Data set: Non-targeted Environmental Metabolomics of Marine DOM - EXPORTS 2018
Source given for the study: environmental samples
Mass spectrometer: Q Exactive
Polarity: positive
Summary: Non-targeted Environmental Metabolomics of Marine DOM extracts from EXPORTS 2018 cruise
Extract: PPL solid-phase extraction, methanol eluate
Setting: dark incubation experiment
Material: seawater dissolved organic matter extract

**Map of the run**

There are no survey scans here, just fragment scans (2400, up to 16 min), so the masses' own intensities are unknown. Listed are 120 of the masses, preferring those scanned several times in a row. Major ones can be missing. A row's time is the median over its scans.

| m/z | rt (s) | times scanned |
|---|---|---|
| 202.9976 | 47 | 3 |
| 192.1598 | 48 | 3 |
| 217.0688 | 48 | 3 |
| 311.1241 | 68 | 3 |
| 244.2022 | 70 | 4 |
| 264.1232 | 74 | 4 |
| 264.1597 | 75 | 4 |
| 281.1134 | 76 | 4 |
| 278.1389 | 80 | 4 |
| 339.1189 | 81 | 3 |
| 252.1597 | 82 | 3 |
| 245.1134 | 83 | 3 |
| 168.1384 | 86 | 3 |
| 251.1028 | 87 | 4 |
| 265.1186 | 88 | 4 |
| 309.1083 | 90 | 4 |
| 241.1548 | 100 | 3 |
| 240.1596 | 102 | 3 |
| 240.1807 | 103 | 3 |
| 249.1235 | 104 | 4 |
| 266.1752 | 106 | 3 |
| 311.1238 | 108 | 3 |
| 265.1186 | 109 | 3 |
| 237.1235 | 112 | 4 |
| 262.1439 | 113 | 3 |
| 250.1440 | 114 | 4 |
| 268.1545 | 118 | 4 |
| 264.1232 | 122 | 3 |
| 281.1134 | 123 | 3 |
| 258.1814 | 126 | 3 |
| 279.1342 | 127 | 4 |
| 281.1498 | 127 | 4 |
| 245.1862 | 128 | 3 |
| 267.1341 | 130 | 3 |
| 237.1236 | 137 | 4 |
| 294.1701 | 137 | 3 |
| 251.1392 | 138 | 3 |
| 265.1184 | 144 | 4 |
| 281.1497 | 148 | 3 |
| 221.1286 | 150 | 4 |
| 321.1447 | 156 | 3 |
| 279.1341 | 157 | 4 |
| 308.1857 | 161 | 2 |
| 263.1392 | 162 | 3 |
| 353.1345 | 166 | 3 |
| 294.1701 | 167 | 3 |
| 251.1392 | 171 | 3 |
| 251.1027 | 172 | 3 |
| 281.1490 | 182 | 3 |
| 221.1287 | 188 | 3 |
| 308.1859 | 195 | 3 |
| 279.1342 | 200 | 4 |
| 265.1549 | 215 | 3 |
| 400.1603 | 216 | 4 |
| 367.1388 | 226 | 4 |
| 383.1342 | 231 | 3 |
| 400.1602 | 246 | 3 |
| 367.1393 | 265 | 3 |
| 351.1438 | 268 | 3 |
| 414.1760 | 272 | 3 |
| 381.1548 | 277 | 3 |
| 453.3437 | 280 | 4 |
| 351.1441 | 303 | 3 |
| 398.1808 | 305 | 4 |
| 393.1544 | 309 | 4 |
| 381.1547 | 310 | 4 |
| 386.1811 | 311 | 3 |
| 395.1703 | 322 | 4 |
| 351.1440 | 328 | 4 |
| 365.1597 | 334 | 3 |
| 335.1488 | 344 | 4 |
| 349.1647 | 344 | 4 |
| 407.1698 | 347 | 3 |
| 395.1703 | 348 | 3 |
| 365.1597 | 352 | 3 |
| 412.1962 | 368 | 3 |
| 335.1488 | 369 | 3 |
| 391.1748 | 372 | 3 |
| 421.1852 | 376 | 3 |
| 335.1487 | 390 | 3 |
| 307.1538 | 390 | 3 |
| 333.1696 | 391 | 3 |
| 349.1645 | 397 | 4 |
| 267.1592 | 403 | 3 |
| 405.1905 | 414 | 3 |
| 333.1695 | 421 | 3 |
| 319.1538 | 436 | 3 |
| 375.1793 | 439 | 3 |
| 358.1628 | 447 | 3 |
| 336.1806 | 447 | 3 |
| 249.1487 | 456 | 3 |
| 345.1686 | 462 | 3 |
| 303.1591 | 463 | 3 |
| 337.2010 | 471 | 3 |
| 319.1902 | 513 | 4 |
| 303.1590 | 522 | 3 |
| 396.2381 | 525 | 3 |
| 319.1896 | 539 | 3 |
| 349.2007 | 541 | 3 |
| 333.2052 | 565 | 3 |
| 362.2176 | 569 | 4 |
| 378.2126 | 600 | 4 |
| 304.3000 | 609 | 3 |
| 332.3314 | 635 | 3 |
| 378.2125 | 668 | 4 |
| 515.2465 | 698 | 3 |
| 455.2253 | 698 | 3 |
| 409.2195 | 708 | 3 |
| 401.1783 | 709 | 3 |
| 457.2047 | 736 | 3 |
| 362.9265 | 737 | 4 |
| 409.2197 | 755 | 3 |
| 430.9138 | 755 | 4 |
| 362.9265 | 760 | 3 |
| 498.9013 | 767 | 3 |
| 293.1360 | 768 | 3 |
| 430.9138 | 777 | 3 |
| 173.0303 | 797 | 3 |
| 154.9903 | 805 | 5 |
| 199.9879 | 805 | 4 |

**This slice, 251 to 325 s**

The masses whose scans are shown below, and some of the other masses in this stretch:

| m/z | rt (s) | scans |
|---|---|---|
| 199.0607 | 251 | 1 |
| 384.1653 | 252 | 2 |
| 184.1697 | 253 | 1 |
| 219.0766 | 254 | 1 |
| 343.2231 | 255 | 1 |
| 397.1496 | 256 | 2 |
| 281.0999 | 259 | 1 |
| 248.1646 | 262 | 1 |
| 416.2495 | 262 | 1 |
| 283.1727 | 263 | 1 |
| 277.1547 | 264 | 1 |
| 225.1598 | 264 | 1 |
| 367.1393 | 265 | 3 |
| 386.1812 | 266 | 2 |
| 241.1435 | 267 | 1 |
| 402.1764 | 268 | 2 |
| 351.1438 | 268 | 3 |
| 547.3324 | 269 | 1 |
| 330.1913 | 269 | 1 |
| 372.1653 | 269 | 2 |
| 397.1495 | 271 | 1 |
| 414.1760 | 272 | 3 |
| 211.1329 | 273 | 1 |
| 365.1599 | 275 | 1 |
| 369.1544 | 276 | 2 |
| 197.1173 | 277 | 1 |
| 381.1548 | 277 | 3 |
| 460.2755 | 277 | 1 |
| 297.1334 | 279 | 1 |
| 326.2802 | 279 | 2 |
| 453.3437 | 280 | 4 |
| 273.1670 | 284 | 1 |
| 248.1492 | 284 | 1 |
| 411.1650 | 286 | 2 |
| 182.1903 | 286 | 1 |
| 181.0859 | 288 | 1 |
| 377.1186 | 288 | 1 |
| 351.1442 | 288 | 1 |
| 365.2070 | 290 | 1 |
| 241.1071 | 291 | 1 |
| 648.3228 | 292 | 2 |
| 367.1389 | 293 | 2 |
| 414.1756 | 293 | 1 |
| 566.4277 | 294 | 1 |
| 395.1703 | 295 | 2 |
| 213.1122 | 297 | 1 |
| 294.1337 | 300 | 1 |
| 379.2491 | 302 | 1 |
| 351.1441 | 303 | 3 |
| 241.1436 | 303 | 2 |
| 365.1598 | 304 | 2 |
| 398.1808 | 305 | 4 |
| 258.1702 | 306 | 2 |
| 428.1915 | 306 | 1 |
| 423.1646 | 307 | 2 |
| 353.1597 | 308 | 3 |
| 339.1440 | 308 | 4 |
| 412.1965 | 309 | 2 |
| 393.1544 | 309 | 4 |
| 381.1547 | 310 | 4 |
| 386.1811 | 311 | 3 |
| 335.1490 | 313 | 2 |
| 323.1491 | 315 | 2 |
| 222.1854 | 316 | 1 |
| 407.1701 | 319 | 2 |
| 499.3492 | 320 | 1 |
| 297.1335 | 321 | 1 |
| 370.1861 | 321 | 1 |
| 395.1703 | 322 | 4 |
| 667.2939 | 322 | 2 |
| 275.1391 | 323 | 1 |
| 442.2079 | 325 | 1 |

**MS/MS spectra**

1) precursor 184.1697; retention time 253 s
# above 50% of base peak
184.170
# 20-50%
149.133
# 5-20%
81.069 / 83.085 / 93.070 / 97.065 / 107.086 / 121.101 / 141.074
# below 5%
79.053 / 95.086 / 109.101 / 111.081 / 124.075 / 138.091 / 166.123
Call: Ion formula C11H22NO+; adduct and structure open.
Annotated peaks:
184.170 precursor
149.133 C11H17+
121.101 C9H13+
111.081 C7H11O+
109.101 C8H13+
107.086 C8H11+
97.065 C6H9O+
95.086 C7H11+
93.070 C7H9+
83.085 C6H11+
81.069 C6H9+
79.053 C6H7+

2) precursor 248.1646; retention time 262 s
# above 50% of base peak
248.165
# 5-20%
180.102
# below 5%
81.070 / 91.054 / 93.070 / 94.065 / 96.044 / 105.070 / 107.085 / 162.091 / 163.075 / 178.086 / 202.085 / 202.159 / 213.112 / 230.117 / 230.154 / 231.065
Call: Ion formula C15H22NO2+; adduct and structure open.
Annotated peaks:
248.165 precursor
230.154 C15H20NO+
202.159 C14H20N+
180.102 C10H14NO2+
178.086 C10H12NO2+
163.075 C10H11O2+
162.091 C10H12NO+
107.085 C8H11+
105.070 C8H9+
96.044 C5H6NO+
94.065 C6H8N+
93.070 C7H9+
91.054 C7H7+
81.070 C6H9+

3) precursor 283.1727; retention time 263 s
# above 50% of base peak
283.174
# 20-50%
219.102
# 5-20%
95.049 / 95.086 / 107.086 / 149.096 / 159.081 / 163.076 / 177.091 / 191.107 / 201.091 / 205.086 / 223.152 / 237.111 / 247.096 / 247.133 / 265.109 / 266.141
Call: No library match. No formula scored well. Neutral losses: C2H4O2 to 223.152. Fragments with one fitting formula: 149.096 C10H13O+, 107.086 C8H11+, 95.086 C7H11+, 95.049 C6H7O+.

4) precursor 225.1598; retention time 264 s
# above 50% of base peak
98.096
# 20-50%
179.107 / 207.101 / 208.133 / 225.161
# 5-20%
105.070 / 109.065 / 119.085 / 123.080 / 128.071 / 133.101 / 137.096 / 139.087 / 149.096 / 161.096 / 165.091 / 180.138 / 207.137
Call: Ion formula C12H21N2O2+; adduct and structure open. A better scan would help confirm this.
Annotated peaks:
225.161 precursor
208.133 C12H18NO2+
180.138 C11H18NO+
179.107 C11H15O2+
165.091 C10H13O2+
161.096 C11H13O+
149.096 C10H13O+
139.087 C7H11N2O+
137.096 C9H13O+
133.101 C10H13+
128.071 C6H10NO2+
119.085 C9H11+
109.065 C7H9O+
105.070 C8H9+
98.096 C6H12N+

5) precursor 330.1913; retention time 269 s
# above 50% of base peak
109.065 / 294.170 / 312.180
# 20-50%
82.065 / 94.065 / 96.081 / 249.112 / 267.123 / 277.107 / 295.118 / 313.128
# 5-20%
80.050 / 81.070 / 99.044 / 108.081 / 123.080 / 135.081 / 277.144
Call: Ion formula C16H28NO6+; adduct and structure open.
Annotated peaks:
312.180 C16H26NO5+
294.170 C16H24NO4+
277.144 C16H21O4+
267.123 C14H19O5+
249.112 C14H17O4+
135.081 C9H11O+
109.065 C7H9O+
108.081 C7H10N+
99.044 C5H7O2+
96.081 C6H10N+
94.065 C6H8N+
82.065 C5H8N+
81.070 C6H9+
80.050 C5H6N+

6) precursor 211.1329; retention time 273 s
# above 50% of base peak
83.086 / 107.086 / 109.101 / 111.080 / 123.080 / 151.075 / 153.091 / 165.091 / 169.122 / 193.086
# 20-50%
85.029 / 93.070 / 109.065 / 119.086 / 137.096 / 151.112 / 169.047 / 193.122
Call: C12H19O3+; most likely C12H18O3 as [M+H]+. No structure assigned.
Structure candidates for C12H18O3 [M+H]+, most likely first:
Jasmonic acid, CCC=CCC1C(=O)CCC1CC(=O)O, p=0.12
dodec-11-ene-2,4,6-trione, C=CCCCCC(=O)CC(=O)CC(C)=O, p=0.03
other, p=0.85
Annotated peaks:
193.122 C12H17O2+
169.122 C10H17O2+
165.091 C10H13O2+
153.091 C9H13O2+
151.112 C10H15O+
151.075 C9H11O2+
137.096 C9H13O+
119.086 C9H11+
111.080 C7H11O+
109.101 C8H13+
109.065 C7H9O+
107.086 C8H11+
93.070 C7H9+
85.029 C4H5O2+
83.086 C6H11+

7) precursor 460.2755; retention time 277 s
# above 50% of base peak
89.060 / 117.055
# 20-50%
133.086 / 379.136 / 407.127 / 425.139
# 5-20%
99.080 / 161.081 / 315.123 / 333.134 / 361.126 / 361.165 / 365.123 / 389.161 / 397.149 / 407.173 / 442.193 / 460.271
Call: C19H42NO11+; most likely C19H38O11 as [M+NH4]+. No structure assigned.
Structure candidates for C19H38O11 [M+NH4]+, most likely first:
COC(=O)COCCOCCOCCOCCOCCOCCOCCOCCO, p=0.22
O=C(O)CCOCCOCCOCCOCCOCCOCCOCCOCCO, p=0.07
other, p=0.71
Annotated peaks:
460.271 precursor
161.081 C7H13O4+
133.086 C6H13O3+
117.055 C5H9O3+
99.080 C6H11O+
89.060 C4H9O2+

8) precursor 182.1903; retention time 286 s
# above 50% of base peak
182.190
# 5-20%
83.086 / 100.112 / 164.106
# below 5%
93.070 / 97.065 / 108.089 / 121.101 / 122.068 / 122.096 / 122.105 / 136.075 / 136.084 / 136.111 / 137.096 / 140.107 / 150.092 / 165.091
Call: Ion formula C12H24N+; adduct and structure open.
Annotated peaks:
182.190 precursor
100.112 C6H14N+
93.070 C7H9+
83.086 C6H11+

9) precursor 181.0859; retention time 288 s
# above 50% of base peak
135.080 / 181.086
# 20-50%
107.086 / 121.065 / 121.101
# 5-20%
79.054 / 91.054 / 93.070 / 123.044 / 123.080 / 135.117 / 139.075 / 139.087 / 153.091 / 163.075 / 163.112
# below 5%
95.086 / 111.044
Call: Ion formula C10H13O3+; adduct and structure open.
Annotated peaks:
181.086 precursor
163.075 C10H11O2+
153.091 C9H13O2+
139.075 C8H11O2+
135.080 C9H11O+
123.044 C7H7O2+
121.065 C8H9O+
111.044 C6H7O2+
107.086 C8H11+
95.086 C7H11+
93.070 C7H9+
91.054 C7H7+
79.054 C6H7+

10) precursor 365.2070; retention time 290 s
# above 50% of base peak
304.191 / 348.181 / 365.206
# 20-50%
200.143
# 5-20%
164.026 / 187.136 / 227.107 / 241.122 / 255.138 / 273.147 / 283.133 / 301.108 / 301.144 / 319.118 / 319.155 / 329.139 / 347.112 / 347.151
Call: Precursor ion composition C19H29N2O5+; no structure assigned.
Annotated peaks:
365.206 precursor
348.181 C19H26NO5+
319.155 C18H23O5+
304.191 C18H26NO3+
301.144 C18H21O4+
283.133 C18H19O3+
255.138 C17H19O2+
241.122 C16H17O2+
200.143 C14H18N+
187.136 C13H17N+•

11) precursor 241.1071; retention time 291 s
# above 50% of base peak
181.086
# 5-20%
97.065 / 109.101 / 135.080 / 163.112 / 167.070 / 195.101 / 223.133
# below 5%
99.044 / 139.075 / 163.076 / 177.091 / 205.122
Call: Ion formula C12H17O5+; adduct and structure open.
Annotated peaks:
195.101 C11H15O3+
181.086 C10H13O3+
177.091 C11H13O2+
167.070 C9H11O3+
163.112 C11H15O+
163.076 C10H11O2+
139.075 C8H11O2+
135.080 C9H11O+
109.101 C8H13+
99.044 C5H7O2+
97.065 C6H9O+

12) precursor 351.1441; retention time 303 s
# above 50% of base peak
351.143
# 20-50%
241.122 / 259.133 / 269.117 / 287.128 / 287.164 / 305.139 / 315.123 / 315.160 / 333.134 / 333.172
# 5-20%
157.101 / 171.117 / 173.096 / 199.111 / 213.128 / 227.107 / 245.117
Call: Ion formula C18H23O7+; adduct and structure open.
Annotated peaks:
351.143 precursor
333.134 C18H21O6+
315.123 C18H19O5+
305.139 C17H21O5+
287.128 C17H19O4+
269.117 C17H17O3+
259.133 C16H19O3+
245.117 C15H17O3+
241.122 C16H17O2+
227.107 C15H15O2+
213.128 C15H17O+
199.111 C14H15O+
173.096 C12H13O+
171.117 C13H15+
157.101 C12H13+

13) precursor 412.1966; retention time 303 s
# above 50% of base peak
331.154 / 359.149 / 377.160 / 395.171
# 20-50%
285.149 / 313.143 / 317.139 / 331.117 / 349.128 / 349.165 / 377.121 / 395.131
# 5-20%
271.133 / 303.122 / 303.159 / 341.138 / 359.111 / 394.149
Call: C20H30NO8+; most likely C20H26O8 as [M+NH4]+. No structure assigned.
Annotated peaks:
395.171 C20H27O8+
377.160 C20H25O7+
359.149 C20H23O6+
349.165 C19H25O6+
349.128 C18H21O7+
341.138 C20H21O5+
331.154 C19H23O5+
331.117 C18H19O6+
317.139 C18H21O5+
313.143 C19H21O4+
303.159 C18H23O4+
303.122 C17H19O5+
285.149 C18H21O3+
271.133 C17H19O3+

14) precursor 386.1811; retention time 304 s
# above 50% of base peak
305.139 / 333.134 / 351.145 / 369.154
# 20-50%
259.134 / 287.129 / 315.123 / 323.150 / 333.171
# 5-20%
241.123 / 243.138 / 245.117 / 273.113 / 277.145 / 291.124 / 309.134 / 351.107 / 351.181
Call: C18H28NO8+; most likely C18H24O8 as [M+NH4]+. No structure assigned.
Annotated peaks:
369.154 C18H25O8+
351.145 C18H23O7+
333.134 C18H21O6+
323.150 C17H23O6+
315.123 C18H19O5+
309.134 C16H21O6+
305.139 C17H21O5+
287.129 C17H19O4+
273.113 C16H17O4+
259.134 C16H19O3+
245.117 C15H17O3+
243.138 C16H19O2+
241.123 C16H17O2+

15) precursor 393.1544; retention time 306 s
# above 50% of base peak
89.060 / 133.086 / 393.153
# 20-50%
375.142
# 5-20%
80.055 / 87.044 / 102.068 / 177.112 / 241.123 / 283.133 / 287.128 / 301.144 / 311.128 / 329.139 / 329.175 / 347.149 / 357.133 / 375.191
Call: Ion formula C20H25O8+; adduct and structure open.
Annotated peaks:
393.153 precursor
357.133 C20H21O6+
347.149 C19H23O6+
329.139 C19H21O5+
311.128 C19H19O4+
301.144 C18H21O4+
287.128 C17H19O4+
283.133 C18H19O3+
241.123 C16H17O2+
177.112 C8H17O4+
133.086 C6H13O3+
89.060 C4H9O2+
87.044 C4H7O2+

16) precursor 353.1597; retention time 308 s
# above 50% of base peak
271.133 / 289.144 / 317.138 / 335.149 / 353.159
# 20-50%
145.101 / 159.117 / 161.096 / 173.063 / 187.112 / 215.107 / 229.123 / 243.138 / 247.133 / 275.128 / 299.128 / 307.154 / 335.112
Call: C18H25O7+; most likely C18H24O7 as [M+H]+. No structure assigned.
Annotated peaks:
353.159 precursor
335.149 C18H23O6+
317.138 C18H21O5+
307.154 C17H23O5+
299.128 C18H19O4+
289.144 C17H21O4+
275.128 C16H19O4+
271.133 C17H19O3+
247.133 C15H19O3+
243.138 C16H19O2+
229.123 C15H17O2+
215.107 C14H15O2+
187.112 C13H15O+
161.096 C11H13O+
159.117 C12H15+
145.101 C11H13+

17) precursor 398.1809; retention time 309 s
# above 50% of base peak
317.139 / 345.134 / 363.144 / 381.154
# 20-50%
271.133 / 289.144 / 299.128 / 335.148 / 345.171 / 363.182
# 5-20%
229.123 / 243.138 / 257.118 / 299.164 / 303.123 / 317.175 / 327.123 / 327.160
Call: Ion formula C19H28NO8+; adduct and structure open.
Annotated peaks:
381.154 C19H25O8+
363.144 C19H23O7+
345.134 C19H21O6+
335.148 C18H23O6+
327.123 C19H19O5+
317.139 C18H21O5+
303.123 C17H19O5+
299.128 C18H19O4+
289.144 C17H21O4+
271.133 C17H19O3+
257.118 C16H17O3+
243.138 C16H19O2+
229.123 C15H17O2+

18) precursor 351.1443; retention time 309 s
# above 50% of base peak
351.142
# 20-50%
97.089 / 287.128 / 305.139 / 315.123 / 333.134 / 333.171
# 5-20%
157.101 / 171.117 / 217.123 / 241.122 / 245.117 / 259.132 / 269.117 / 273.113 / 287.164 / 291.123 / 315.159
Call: Ion formula C18H23O7+; adduct and structure open.
Annotated peaks:
351.142 precursor
333.134 C18H21O6+
315.123 C18H19O5+
305.139 C17H21O5+
291.123 C16H19O5+
287.128 C17H19O4+
273.113 C16H17O4+
269.117 C17H17O3+
259.132 C16H19O3+
245.117 C15H17O3+
241.122 C16H17O2+
217.123 C14H17O2+
171.117 C13H15+
157.101 C12H13+

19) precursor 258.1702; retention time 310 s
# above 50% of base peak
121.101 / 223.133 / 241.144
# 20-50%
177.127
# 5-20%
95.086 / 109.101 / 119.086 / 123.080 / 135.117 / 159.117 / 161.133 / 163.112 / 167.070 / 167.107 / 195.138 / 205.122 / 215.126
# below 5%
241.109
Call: C13H24NO4+; most likely C13H20O4 as [M+NH4]+. No structure assigned.
Annotated peaks:
241.144 C13H21O4+
223.133 C13H19O3+
205.122 C13H17O2+
195.138 C12H19O2+
177.127 C12H17O+
167.107 C10H15O2+
163.112 C11H15O+
161.133 C12H17+
159.117 C12H15+
135.117 C10H15+
121.101 C9H13+
119.086 C9H11+
109.101 C8H13+
95.086 C7H11+

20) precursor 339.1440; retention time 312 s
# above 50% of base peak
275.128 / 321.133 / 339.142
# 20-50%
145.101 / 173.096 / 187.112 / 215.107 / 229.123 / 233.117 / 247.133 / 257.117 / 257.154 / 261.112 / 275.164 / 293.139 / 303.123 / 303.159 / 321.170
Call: C17H23O7+; most likely C17H22O7 as [M+H]+. No structure assigned.
Annotated peaks:
339.142 precursor
321.133 C17H21O6+
303.123 C17H19O5+
293.139 C16H21O5+
275.128 C16H19O4+
261.112 C15H17O4+
257.117 C16H17O3+
247.133 C15H19O3+
233.117 C14H17O3+
229.123 C15H17O2+
215.107 C14H15O2+
187.112 C13H15O+
173.096 C12H13O+
145.101 C11H13+

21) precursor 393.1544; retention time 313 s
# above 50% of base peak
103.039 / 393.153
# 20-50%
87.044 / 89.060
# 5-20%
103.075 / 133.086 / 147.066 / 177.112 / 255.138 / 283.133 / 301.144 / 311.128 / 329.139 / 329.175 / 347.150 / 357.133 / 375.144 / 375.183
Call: C20H25O8+; most likely C20H24O8 as [M+H]+. No structure assigned.
Annotated peaks:
393.153 precursor
375.144 C20H23O7+
357.133 C20H21O6+
347.150 C19H23O6+
329.139 C19H21O5+
311.128 C19H19O4+
301.144 C18H21O4+
283.133 C18H19O3+
255.138 C17H19O2+
177.112 C8H17O4+
147.066 C6H11O4+
133.086 C6H13O3+
103.075 C5H11O2+
103.039 C4H7O3+
89.060 C4H9O2+
87.044 C4H7O2+

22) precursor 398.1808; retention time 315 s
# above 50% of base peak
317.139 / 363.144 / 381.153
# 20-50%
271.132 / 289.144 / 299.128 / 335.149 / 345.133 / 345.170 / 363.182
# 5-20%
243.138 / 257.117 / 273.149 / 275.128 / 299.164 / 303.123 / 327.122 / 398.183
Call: C19H28NO8+; most likely C19H24O8 as [M+NH4]+. No structure assigned.
Annotated peaks:
398.183 precursor
363.144 C19H23O7+
345.133 C19H21O6+
335.149 C18H23O6+
327.122 C19H19O5+
317.139 C18H21O5+
303.123 C17H19O5+
299.128 C18H19O4+
289.144 C17H21O4+
275.128 C16H19O4+
273.149 C17H21O3+
271.132 C17H19O3+
257.117 C16H17O3+
243.138 C16H19O2+

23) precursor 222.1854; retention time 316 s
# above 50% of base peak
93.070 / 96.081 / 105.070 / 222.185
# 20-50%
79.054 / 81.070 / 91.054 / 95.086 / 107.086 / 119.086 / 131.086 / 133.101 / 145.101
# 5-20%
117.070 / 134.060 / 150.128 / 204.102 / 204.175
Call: Ion formula C14H24NO+; adduct and structure open.
Annotated peaks:
222.185 precursor
204.175 C14H22N+
150.128 C10H16N+
145.101 C11H13+
133.101 C10H13+
119.086 C9H11+
117.070 C9H9+
107.086 C8H11+
105.070 C8H9+
96.081 C6H10N+
95.086 C7H11+
93.070 C7H9+
91.054 C7H7+
81.070 C6H9+
79.054 C6H7+

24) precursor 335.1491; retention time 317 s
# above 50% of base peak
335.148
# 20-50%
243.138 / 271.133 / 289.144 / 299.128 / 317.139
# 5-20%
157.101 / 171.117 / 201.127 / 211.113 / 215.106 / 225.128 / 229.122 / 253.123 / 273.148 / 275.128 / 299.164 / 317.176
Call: Ion formula C18H23O6+; adduct and structure open.
Annotated peaks:
335.148 precursor
317.139 C18H21O5+
299.128 C18H19O4+
289.144 C17H21O4+
275.128 C16H19O4+
271.133 C17H19O3+
253.123 C17H17O2+
243.138 C16H19O2+
229.122 C15H17O2+
225.128 C16H17O+
215.106 C14H15O2+
211.113 C15H15O+
201.127 C14H17O+
171.117 C13H15+
157.101 C12H13+

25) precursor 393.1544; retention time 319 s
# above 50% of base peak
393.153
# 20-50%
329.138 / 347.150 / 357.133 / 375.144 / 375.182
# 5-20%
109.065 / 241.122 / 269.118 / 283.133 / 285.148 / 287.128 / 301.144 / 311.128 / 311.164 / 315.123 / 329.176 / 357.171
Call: Ion formula C20H25O8+; adduct and structure open.
Annotated peaks:
393.153 precursor
375.144 C20H23O7+
357.133 C20H21O6+
347.150 C19H23O6+
329.138 C19H21O5+
315.123 C18H19O5+
311.128 C19H19O4+
301.144 C18H21O4+
287.128 C17H19O4+
285.148 C18H21O3+
283.133 C18H19O3+
269.118 C17H17O3+
241.122 C16H17O2+
109.065 C7H9O+

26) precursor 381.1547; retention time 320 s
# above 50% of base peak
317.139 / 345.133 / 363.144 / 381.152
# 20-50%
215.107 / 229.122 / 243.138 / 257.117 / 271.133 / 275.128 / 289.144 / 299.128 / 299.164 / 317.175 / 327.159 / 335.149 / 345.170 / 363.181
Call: Ion formula C19H25O8+; adduct and structure open.
Annotated peaks:
381.152 precursor
363.144 C19H23O7+
345.133 C19H21O6+
335.149 C18H23O6+
317.139 C18H21O5+
299.128 C18H19O4+
289.144 C17H21O4+
275.128 C16H19O4+
271.133 C17H19O3+
257.117 C16H17O3+
243.138 C16H19O2+
229.122 C15H17O2+
215.107 C14H15O2+

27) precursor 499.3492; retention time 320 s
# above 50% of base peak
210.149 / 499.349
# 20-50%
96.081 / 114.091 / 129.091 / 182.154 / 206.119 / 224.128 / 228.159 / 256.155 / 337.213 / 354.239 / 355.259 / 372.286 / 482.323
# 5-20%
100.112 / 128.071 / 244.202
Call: C25H47N4O6+; most likely C25H46N4O6 as [M+H]+. No structure assigned. Likely class: Fatty Acyls.
Annotated peaks:
499.349 precursor
482.323 C25H44N3O6+
372.286 C19H38N3O4+
355.259 C19H35N2O4+
354.239 C18H32N3O4+
337.213 C18H29N2O4+
256.155 C13H22NO4+
244.202 C12H26N3O2+
228.159 C12H22NO3+
224.128 C12H18NO3+
210.149 C12H20NO2+
206.119 C12H16NO2+
182.154 C11H20NO+
129.091 C7H13O2+
128.071 C6H10NO2+
114.091 C6H12NO+
100.112 C6H14N+
96.081 C6H10N+

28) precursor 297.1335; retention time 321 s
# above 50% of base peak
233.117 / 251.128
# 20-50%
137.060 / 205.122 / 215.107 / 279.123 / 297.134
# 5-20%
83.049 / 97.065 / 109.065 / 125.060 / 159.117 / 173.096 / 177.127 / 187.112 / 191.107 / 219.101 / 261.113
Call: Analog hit: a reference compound | CC(C(=O)O)=C1CCC2(C)CCC(=O)C(C)C2C1=O | [M+H]+ | delta +31.9898 | +O2. That gives C15H20O6 ([M+H]+). Treat the relationship as a lead only.
Annotated peaks:
297.134 precursor
279.123 C15H19O5+
261.113 C15H17O4+
251.128 C14H19O4+
233.117 C14H17O3+
215.107 C14H15O2+
205.122 C13H17O2+
191.107 C12H15O2+
177.127 C12H17O+
173.096 C12H13O+
159.117 C12H15+
137.060 C8H9O2+
125.060 C7H9O2+
109.065 C7H9O+
97.065 C6H9O+
83.049 C5H7O+

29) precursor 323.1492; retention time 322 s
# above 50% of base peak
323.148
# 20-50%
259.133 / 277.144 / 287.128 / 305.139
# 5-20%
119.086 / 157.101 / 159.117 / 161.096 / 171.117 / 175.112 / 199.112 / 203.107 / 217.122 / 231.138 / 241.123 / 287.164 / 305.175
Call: Ion formula C17H23O6+; adduct and structure open.
Annotated peaks:
323.148 precursor
305.139 C17H21O5+
287.128 C17H19O4+
277.144 C16H21O4+
259.133 C16H19O3+
241.123 C16H17O2+
231.138 C15H19O2+
217.122 C14H17O2+
203.107 C13H15O2+
199.112 C14H15O+
175.112 C12H15O+
171.117 C13H15+
161.096 C11H13O+
159.117 C12H15+
157.101 C12H13+
119.086 C9H11+

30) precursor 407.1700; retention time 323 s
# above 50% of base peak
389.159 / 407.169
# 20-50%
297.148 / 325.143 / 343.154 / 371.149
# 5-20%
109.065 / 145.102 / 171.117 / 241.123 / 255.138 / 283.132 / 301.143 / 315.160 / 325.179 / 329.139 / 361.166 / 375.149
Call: C21H27O8+; most likely C21H26O8 as [M+H]+. No structure assigned.
Annotated peaks:
407.169 precursor
389.159 C21H25O7+
371.149 C21H23O6+
343.154 C20H23O5+
329.139 C19H21O5+
325.143 C20H21O4+
301.143 C18H21O4+
297.148 C19H21O3+
283.132 C18H19O3+
255.138 C17H19O2+
241.123 C16H17O2+
171.117 C13H15+
145.102 C11H13+
109.065 C7H9O+

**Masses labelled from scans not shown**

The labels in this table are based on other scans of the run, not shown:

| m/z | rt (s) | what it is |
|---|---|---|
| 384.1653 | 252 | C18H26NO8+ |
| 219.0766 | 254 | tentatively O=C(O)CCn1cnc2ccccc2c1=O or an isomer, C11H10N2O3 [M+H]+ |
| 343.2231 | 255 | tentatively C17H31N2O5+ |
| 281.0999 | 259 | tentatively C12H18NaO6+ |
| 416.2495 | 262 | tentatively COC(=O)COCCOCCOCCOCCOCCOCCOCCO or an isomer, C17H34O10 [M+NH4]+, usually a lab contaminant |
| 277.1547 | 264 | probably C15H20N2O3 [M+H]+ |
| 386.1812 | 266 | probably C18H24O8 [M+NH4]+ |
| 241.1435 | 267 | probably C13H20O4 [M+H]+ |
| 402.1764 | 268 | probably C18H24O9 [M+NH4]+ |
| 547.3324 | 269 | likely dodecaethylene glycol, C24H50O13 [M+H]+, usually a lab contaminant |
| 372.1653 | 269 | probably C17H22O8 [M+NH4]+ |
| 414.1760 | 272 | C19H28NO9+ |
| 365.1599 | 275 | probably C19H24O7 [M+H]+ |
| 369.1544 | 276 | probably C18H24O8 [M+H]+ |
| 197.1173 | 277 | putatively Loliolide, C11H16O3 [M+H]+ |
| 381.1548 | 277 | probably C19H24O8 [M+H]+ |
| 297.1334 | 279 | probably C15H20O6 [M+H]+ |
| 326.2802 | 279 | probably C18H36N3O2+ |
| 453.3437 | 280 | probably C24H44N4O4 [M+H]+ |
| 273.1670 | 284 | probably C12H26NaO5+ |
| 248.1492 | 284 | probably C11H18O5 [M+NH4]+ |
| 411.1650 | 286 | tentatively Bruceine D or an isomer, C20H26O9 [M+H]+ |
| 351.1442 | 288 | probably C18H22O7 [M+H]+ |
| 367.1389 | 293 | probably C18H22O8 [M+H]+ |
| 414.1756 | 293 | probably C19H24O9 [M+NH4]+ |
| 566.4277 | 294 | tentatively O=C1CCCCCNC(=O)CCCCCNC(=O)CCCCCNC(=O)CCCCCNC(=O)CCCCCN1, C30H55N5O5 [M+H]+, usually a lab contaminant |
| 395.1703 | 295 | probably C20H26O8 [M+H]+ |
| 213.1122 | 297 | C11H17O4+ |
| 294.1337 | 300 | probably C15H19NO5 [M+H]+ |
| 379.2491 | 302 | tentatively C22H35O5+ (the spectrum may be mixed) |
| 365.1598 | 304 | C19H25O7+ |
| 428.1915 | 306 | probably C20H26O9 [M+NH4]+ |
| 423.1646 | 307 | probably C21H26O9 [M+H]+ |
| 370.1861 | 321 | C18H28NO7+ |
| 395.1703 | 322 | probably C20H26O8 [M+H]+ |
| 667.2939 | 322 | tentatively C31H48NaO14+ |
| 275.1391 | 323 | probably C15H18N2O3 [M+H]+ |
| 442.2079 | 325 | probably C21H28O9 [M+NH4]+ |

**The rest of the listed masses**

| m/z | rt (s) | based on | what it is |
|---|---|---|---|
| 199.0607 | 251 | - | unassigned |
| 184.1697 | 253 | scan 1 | C11H22NO+ |
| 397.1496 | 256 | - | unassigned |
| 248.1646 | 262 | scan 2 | C15H22NO2+ |
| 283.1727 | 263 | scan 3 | unassigned |
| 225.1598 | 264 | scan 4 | probably C12H21N2O2+ |
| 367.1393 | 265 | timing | probably [M+H-H2O]+ of the molecule that gives 402.1764 (C18H24O9) |
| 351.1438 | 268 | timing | probably [M+H-H2O]+ of the molecule that gives 386.1812 (C18H24O8) |
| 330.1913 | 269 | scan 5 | C16H28NO6+ |
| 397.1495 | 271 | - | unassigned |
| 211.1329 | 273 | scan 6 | probably C12H18O3 [M+H]+ |
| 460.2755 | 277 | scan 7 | probably C19H38O11 [M+NH4]+ |
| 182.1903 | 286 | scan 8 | C12H24N+ |
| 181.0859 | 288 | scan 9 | C10H13O3+ |
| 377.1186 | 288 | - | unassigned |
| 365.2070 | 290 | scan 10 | C19H29N2O5+ |
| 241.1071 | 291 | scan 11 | C12H17O5+ |
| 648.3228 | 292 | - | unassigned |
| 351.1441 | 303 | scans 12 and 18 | C18H23O7+ |
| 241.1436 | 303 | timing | probably [M+H]+ of the molecule that gives 258.1702 (C13H20O4) |
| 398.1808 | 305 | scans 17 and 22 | probably C19H24O8 [M+NH4]+ |
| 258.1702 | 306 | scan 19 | probably C13H20O4 [M+NH4]+ |
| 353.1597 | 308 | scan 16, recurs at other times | probably C18H24O7 [M+H]+ (perhaps background, or a peak's tail) |
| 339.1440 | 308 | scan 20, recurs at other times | probably C17H22O7 [M+H]+ (perhaps background, or a peak's tail) |
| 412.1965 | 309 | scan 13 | probably C20H26O8 [M+NH4]+ |
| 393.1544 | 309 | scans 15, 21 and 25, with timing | probably [M+H-H2O]+ of the molecule that gives 428.1915 (C20H26O9) |
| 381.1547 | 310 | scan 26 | C19H25O8+ |
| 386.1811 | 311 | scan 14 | probably C18H24O8 [M+NH4]+ |
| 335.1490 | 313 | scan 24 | C18H23O6+ |
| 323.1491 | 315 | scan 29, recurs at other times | C17H23O6+ (perhaps background, or a peak's tail) |
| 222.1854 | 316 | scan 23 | C14H24NO+ |
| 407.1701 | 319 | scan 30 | probably C21H26O8 [M+H]+ |
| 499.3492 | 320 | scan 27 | probably C25H46N4O6 [M+H]+ |
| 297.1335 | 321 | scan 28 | probably C15H20O6 [M+H]+ |

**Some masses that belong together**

- At 266 s, 2 masses probably come from one molecule, C18H24O8: 386.1812 [M+NH4]+ and 351.1438 [M+H-H2O]+.
- At 268 s, 2 masses probably come from one molecule, C18H24O9: 402.1764 [M+NH4]+ and 367.1393 [M+H-H2O]+.
- At 306 s, 2 masses probably come from one molecule, C13H20O4: 258.1702 [M+NH4]+ and 241.1436 [M+H]+.
- At 306 s, 2 masses probably come from one molecule, C20H26O9: 428.1915 [M+NH4]+ and 393.1544 [M+H-H2O]+.